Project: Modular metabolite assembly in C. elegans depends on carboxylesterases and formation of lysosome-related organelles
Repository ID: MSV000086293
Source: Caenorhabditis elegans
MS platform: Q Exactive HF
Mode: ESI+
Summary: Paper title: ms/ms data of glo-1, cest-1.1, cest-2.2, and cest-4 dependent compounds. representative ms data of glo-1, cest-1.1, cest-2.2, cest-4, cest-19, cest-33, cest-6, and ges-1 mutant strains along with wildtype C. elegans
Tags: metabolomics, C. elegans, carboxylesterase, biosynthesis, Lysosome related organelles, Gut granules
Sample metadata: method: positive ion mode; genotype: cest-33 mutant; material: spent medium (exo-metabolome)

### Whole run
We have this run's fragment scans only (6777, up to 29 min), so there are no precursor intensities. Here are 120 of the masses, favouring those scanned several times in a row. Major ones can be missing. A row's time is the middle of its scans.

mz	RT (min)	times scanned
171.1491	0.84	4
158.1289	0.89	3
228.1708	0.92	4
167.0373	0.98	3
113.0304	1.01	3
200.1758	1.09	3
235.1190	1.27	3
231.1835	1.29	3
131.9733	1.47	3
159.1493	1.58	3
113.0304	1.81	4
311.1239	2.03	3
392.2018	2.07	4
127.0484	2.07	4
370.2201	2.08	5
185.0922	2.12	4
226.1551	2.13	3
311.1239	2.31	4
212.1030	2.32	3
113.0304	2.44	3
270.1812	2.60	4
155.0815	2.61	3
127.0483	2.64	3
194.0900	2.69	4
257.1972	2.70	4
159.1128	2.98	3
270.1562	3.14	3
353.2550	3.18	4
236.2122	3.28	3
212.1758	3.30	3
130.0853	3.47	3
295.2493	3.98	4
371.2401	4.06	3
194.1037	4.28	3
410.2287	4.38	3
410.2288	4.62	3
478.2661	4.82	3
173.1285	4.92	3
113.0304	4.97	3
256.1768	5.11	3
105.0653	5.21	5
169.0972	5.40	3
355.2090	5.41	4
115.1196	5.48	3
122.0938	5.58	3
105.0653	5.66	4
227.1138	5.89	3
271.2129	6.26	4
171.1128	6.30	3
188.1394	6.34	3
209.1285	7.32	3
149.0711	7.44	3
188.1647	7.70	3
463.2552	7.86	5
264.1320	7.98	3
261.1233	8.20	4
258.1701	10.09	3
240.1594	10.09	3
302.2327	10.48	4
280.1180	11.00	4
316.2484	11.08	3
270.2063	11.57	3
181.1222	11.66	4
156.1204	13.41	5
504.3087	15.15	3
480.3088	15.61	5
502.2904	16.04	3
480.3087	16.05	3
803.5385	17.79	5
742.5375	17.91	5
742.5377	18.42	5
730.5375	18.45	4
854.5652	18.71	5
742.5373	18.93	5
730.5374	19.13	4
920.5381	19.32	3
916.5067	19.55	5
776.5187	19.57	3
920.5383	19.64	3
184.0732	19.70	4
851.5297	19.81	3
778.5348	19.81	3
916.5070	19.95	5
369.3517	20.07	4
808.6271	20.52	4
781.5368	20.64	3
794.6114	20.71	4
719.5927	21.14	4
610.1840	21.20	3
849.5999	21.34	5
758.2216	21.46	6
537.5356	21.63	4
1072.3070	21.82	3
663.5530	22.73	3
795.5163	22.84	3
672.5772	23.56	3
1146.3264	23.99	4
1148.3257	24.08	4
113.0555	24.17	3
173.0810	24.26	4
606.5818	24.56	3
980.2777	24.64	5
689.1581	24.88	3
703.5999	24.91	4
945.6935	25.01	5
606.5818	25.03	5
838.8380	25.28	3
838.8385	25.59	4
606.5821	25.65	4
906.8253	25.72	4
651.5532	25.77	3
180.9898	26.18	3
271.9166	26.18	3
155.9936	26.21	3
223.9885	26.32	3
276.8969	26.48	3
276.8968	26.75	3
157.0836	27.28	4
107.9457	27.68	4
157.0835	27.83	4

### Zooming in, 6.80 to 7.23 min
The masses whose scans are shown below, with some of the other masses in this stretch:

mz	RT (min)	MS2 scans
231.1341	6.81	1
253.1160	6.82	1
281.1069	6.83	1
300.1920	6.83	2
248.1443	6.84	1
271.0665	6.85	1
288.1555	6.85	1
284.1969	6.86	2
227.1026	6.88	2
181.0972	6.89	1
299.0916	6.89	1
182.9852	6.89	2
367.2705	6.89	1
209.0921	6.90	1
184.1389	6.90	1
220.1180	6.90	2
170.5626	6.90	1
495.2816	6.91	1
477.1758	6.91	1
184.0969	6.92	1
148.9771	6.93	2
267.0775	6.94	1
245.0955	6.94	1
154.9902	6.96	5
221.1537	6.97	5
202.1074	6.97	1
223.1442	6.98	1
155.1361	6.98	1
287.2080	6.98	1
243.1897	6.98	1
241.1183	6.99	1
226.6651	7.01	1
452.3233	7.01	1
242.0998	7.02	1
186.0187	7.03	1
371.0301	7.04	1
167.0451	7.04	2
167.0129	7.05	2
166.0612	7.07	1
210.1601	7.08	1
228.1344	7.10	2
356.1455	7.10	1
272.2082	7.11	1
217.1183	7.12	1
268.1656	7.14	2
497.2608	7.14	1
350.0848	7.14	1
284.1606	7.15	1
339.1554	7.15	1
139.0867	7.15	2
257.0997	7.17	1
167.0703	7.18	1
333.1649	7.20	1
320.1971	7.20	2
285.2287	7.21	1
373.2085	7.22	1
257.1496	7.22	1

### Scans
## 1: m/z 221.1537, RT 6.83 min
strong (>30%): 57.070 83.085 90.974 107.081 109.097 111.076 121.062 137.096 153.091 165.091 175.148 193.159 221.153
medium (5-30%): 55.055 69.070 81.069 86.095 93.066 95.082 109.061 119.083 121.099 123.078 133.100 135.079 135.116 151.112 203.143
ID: Neutral losses: CO to 193.159, CH2O2 to 175.148, C4H8 to 165.091, C5H8 to 153.091. Small ions: 83.085 C6H11+, 81.069 C6H9+, 69.070 C5H9+. No confident formula. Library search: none.

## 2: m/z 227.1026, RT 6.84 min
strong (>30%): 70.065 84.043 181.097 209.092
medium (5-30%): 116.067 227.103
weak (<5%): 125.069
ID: Level 2: PyroGlu-Pro | C10H14N2O4 | [M+H]+ | O=C1CCC(C(=O)N2CCCC2C(=O)O)N1.
Peak assignments:
70.065 C4H8N+ pyrrolinium (proline/pyrrolidine immonium)
84.043 C4H6NO+ (piece *C1CCC(=O)N1)
181.097 C9H13N2O2+ (CH2O2 lost)
209.092 C10H13N2O3+ (H2O lost)
227.103 C10H15N2O4+ precursor

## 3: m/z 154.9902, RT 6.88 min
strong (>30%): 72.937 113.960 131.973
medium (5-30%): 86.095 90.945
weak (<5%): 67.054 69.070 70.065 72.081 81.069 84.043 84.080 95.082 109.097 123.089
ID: Likely inorganic or metal-containing ion.

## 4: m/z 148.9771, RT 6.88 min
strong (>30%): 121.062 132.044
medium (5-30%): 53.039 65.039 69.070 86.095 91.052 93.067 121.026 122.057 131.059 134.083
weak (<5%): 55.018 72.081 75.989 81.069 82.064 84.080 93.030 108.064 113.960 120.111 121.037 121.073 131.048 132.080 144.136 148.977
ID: Likely iron adduct ion: FeC2H7NO3+. This scan alone may not settle the call.

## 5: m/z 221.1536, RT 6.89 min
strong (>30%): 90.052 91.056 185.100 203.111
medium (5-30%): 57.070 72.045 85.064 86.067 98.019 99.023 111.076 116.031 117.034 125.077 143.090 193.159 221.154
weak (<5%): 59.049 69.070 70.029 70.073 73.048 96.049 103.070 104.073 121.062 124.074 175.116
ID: Likely formula C14H20O2 ([M+H]+, ion C14H21O2+). Much of the strong signal is not assigned to this ion.

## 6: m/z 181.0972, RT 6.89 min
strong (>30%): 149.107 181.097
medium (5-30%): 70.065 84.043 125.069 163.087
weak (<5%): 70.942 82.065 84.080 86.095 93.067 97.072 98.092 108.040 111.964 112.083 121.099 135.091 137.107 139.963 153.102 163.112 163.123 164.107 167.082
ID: Composition C9H13N2O2+; not identified further.
Peak assignments:
70.065 C4H8N+ (C5H5NO2 lost)
84.043 C4H6NO+ (C5H7NO lost)
135.091 C8H11N2+ (CH2O2 lost)
137.107 C8H13N2+ (CO2 lost)
153.102 C8H13N2O+ (CO lost)
163.087 C9H11N2O+ (H2O lost)
167.082 C8H11N2O2+ (CH2 lost)
181.097 C9H13N2O2+ precursor

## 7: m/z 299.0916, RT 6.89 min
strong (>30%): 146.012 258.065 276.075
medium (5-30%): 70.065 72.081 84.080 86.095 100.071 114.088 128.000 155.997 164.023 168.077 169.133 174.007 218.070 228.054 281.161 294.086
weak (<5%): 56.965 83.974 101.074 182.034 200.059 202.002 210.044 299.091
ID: Likely metal adduct ion.

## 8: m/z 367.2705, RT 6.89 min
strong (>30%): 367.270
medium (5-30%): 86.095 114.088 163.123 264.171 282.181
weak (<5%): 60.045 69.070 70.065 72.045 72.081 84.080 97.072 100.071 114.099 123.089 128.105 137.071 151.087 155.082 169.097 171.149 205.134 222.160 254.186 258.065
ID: Best ion formula, uncertain: C19H35N4O3+.
Peak assignments:
69.070 C5H9+
72.045 C3H6NO+
72.081 C4H10N+
84.080 C5H10N+
86.095 C5H12N+
137.071 C7H9N2O+
151.087 C8H11N2O+
155.082 C7H11N2O2+
163.123 C10H15N2+
169.097 C8H13N2O2+ (C11H22N2O lost)
222.160 C12H20N3O+ (C7H15NO2 lost)
367.270 C19H35N4O3+ precursor

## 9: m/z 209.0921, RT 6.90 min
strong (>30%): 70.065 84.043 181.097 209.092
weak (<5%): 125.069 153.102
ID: Appears at about the same time as scan 2, and the two masses fit one molecule, C10H14N2O4, as [M+H]+ there and [M+H-H2O]+ here. So this ion is probably C10H13N2O3+.
Structure candidates, most likely first:
1,7-diazatricyclo[7.3.0.03,7]dodecane-2,6,8-trione, O=C1C2CCC(=O)N2C(=O)C2CCCN12 as [M+H]+: 0.21
Cyclo(Pro-Glu), O=C(O)CCC1NC(=O)C2CCCN2C1=O as [M+H-H2O]+: 0.10
PyroGlu-Pro, O=C1CCC(C(=O)N2CCCC2C(=O)O)N1 as [M+H-H2O]+: 0.06
something else: 0.63
Peak assignments:
70.065 C4H8N+ (C6H5NO3 lost)
84.043 C4H6NO+ (C6H7NO2 lost)
181.097 C9H13N2O2+ (CO lost)
209.092 C10H13N2O3+ precursor

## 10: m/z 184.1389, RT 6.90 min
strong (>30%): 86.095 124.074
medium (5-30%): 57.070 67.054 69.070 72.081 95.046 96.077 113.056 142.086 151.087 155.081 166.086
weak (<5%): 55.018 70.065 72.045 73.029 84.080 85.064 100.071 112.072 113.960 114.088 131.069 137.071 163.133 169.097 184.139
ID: No confident formula. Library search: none.

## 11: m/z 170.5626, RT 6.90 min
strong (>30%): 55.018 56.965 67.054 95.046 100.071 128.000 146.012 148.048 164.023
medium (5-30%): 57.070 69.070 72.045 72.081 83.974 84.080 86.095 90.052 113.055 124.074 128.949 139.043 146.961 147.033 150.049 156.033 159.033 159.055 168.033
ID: No confident formula. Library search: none.

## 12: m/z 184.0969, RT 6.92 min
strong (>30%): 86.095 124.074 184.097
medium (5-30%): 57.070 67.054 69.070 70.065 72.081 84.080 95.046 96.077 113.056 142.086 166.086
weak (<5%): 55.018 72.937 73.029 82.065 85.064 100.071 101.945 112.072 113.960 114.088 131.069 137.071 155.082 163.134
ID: Composition C9H14NO3+; not identified further. Another ion of the same compound would help confirm this.

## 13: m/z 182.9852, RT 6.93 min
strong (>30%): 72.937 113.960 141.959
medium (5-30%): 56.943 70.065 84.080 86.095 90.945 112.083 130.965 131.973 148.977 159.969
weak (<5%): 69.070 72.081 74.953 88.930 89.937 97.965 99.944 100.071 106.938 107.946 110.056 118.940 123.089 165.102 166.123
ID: Likely inorganic or metal-containing ion.

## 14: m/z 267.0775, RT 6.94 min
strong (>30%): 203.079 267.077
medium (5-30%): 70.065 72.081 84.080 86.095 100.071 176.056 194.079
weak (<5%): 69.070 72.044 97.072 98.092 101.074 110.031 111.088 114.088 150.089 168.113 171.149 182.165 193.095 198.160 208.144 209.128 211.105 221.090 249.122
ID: Likely formula C10H16N2O3S ([M+Na]+, ion C10H16N2NaO3S+). Likely class: Carboxylic acids and derivatives. Another ion of the same compound would help confirm this.
Peak assignments:
69.070 C5H9+ (C5H7N2NaO3S lost)
70.065 C4H8N+ (C6H8NNaO3S lost)
72.081 C4H10N+ (C6H6NNaO3S lost)
84.080 C5H10N+ (C5H6NNaO3S lost)
86.095 C5H12N+ (C5H4NNaO3S lost)
193.095 C8H14N2NaO2+ (C2H2OS lost)
194.079 C8H13NNaO3+ (C2H3NS lost)
203.079 C9H12N2NaO2+ (CH4OS lost)
267.077 C10H16N2NaO3S+ precursor

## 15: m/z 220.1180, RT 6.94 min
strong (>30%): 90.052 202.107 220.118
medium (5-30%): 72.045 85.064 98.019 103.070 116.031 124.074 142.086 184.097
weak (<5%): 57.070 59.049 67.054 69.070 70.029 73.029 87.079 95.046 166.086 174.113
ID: [M+H]+ of C9H17NO5; best candidate, uncertain: pantothenic acid, CC(C)(CO)C(O)C(=O)NCCC(=O)O.

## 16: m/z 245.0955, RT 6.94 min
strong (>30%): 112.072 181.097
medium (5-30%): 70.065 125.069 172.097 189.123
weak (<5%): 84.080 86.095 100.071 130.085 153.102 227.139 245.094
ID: Elutes with scan 14, and together they fit one molecule, C10H16N2O3S, as [M+Na]+ there and [M+H]+ here. The ion is then C10H17N2O3S+.
Structure candidates for C10H16N2O3S [M+H]+, most likely first:
Cyclo(L-Pro-OMet), C[S+]([O-])CCC1NC(=O)C2CCCN2C1=O: 0.36
something else: 0.64
Peak assignments:
70.065 C4H8N+ (C6H9NO3S lost)
86.095 C5H12N+ (C5H5NO3S lost)
172.097 C8H14NO3+ (C2H3NS lost)
181.097 C9H13N2O2+ (CH4OS lost)
245.094 C10H17N2O3S+ precursor

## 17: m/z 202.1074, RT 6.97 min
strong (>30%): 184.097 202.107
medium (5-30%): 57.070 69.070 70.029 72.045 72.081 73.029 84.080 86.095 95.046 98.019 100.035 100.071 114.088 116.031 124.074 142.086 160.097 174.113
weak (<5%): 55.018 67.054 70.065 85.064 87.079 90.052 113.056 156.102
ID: Elutes with scan 15, and together they fit one molecule, C9H17NO5, as [M+H]+ there and [M+H-H2O]+ here. [M+H-H2O]+ of C9H17NO5; best candidate, uncertain: pantothenic acid, CC(C)(CO)C(O)C(=O)NCCC(=O)O.
Structure candidates for C9H17NO5 [M+H-H2O]+, most likely first:
pantothenic acid, CC(C)(CO)C(O)C(=O)NCCC(=O)O: 0.60
something else: 0.40
Peak assignments:
55.018 C3H3O+ (C6H13NO3 lost)
57.070 C4H9+ (C5H7NO4 lost)
67.054 C5H7+ (C4H9NO4 lost)
69.070 C5H9+ (C4H7NO4 lost)
70.029 C3H4NO+ (C6H12O3 lost)
70.065 C4H8N+ (C5H8O4 lost)
72.045 C3H6NO+ (C6H10O3 lost)
72.081 C4H10N+ (C5H6O4 lost)
73.029 C3H5O2+ (C6H11NO2 lost)
84.080 C5H10N+ (C4H6O4 lost)
85.064 C5H9O+ (C4H7NO3 lost)
86.095 C5H12N+ (C4H4O4 lost)
142.086 C7H12NO2+ (C2H4O2 lost)
156.102 C8H14NO2+ (CH2O2 lost)
160.097 C7H14NO3+ (C2H2O lost)
174.113 C8H16NO3+ (CO lost)
184.097 C9H14NO3+ (H2O lost)
202.107 C9H16NO4+ precursor

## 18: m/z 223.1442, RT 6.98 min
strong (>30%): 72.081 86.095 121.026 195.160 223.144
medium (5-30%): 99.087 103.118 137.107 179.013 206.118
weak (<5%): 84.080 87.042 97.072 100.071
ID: Best ion formula, uncertain: C12H19N2O2+. This scan alone may not settle the call.

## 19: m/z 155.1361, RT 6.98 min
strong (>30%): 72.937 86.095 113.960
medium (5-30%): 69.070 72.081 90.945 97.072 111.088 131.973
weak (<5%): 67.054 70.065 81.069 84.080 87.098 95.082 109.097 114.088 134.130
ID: No confident formula. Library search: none.

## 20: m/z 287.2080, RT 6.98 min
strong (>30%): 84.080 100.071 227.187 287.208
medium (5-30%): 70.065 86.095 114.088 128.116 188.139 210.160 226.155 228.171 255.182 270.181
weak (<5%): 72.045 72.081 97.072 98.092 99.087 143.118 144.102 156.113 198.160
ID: Best ion formula, uncertain: C13H27N4O3+. This spectrum alone may not be enough to confirm it.
Peak assignments:
70.065 C4H8N+
72.045 C3H6NO+
84.080 C5H10N+
86.095 C5H12N+
144.102 C7H14NO2+ (C6H13N3O lost)
188.139 C8H18N3O2+ (C5H9NO lost)
210.160 C11H20N3O+ (C2H7NO2 lost)
226.155 C11H20N3O2+ (C2H7NO lost)
227.187 C11H23N4O+ (C2H4O2 lost)
228.171 C11H22N3O2+ (C2H5NO lost)
255.182 C12H23N4O2+ (CH4O lost)
270.181 C13H24N3O3+ (NH3 lost)
287.208 C13H27N4O3+ precursor

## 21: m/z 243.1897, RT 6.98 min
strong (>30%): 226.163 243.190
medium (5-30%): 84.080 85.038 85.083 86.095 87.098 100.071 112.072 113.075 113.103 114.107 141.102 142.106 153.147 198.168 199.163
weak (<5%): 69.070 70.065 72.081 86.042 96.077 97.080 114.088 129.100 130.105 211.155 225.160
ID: Best ion formula, uncertain: C12H24N3O2+. What was isolated is the M+1 isotope of that ion.

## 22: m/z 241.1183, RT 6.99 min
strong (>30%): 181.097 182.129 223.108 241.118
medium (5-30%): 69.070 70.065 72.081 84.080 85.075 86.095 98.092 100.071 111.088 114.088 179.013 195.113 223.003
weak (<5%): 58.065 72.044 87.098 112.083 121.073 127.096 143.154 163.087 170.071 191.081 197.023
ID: Likely formula C11H16N2O4 ([M+H]+, ion C11H17N2O4+).
Peak assignments:
58.065 C3H8N+ (C8H9NO4 lost)
69.070 C5H9+ (C6H8N2O4 lost)
70.065 C4H8N+ (C7H9NO4 lost)
72.081 C4H10N+ (C7H7NO4 lost)
84.080 C5H10N+ (C6H7NO4 lost)
85.075 C4H9N2+ (C7H8O4 lost)
86.095 C5H12N+ (C6H5NO4 lost)
163.087 C9H11N2O+ (C2H6O3 lost)
181.097 C9H13N2O2+ (C2H4O2 lost)
195.113 C10H15N2O2+ (CH2O2 lost)
223.108 C11H15N2O3+ (H2O lost)
241.118 C11H17N2O4+ precursor

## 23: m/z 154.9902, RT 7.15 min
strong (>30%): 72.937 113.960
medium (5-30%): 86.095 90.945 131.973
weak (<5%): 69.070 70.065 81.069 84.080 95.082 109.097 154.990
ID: Likely inorganic or metal-containing ion.

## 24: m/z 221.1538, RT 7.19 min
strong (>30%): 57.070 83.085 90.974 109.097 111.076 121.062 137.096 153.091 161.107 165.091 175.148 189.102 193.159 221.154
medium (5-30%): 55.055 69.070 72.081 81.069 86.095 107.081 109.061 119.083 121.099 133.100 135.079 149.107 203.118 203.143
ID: Neutral losses: CO to 193.159, CH2O2 to 175.148, C4H8 to 165.091, C5H8 to 153.091. Small ions: 133.100 C10H13+, 83.085 C6H11+, 81.069 C6H9+, 72.081 C4H10N+, 69.070 C5H9+. No confident formula. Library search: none.

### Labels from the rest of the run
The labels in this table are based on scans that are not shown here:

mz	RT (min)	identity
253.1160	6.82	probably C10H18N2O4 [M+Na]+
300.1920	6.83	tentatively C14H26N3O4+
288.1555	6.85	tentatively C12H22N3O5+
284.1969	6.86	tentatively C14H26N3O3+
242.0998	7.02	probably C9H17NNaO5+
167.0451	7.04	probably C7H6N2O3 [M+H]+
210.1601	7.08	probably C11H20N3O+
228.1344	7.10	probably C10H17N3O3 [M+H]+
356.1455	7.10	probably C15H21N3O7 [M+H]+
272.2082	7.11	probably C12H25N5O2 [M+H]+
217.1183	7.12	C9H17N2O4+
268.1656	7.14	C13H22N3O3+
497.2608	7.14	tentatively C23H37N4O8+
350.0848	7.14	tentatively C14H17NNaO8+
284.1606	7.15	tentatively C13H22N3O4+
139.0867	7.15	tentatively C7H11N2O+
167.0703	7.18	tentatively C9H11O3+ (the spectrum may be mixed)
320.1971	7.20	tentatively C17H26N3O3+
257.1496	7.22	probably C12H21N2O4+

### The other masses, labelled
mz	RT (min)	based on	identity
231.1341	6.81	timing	probably [M+H]+ of the molecule that gives 253.1160 (C10H18N2O4)
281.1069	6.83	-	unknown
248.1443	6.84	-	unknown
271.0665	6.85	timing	probably [M+2Na-H]+ of the molecule that gives 227.1026 (putatively PyroGlu-Pro)
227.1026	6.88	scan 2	putatively PyroGlu-Pro, C10H14N2O4 [M+H]+
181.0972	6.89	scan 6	C9H13N2O2+
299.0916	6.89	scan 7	probably a metal adduct ion
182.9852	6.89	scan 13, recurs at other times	probably an inorganic or metal-containing ion (perhaps background, or a peak's tail)
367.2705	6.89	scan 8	tentatively C19H35N4O3+
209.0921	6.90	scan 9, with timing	probably [M+H-H2O]+ of the molecule that gives 227.1026 (putatively PyroGlu-Pro)
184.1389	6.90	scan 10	unknown
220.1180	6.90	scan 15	tentatively pantothenic acid, C9H17NO5 [M+H]+
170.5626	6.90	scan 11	unknown
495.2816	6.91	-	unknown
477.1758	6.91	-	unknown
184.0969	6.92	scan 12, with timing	probably [M+H-2H2O]+ of the molecule that gives 220.1180 (tentatively pantothenic acid)
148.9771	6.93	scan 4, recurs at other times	probably an iron adduct ion (perhaps background, or a peak's tail)
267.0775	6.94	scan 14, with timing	probably [M+Na]+ of the molecule that gives 245.0955 (C10H16N2O3S)
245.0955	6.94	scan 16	probably C10H16N2O3S [M+H]+
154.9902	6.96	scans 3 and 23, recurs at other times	probably an inorganic or metal-containing ion (perhaps background, or a peak's tail)
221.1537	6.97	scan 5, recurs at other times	probably C14H20O2 [M+H]+ (the spectrum may be mixed) (perhaps background, or a peak's tail)
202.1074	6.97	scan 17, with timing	probably [M+H-H2O]+ of the molecule that gives 220.1180 (tentatively pantothenic acid)
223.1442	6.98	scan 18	tentatively C12H19N2O2+
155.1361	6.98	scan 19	unknown
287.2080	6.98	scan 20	tentatively C13H27N4O3+
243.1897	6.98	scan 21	perhaps an isotope peak of C12H24N3O2+
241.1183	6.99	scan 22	probably C11H16N2O4 [M+H]+
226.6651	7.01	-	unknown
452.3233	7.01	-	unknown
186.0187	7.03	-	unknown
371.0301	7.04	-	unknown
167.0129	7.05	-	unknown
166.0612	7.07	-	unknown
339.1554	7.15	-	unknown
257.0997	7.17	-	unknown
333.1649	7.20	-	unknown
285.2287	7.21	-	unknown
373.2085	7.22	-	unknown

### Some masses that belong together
- At 6.82 min, 2 masses probably come from one molecule, C10H18N2O4: 253.1160 [M+Na]+ and 231.1341 [M+H]+.
- At 6.88 min, 3 masses probably come from one molecule, putatively PyroGlu-Pro (C10H14N2O4): 227.1026 [M+H]+, 209.0921 [M+H-H2O]+ and 271.0665 [M+2Na-H]+.
- At 6.90 min, 3 masses probably come from one molecule, tentatively pantothenic acid (C9H17NO5): 220.1180 [M+H]+, 202.1074 [M+H-H2O]+ and 184.0969 [M+H-2H2O]+.
- At 6.94 min, 2 masses probably come from one molecule, C10H16N2O3S: 245.0955 [M+H]+ and 267.0775 [M+Na]+.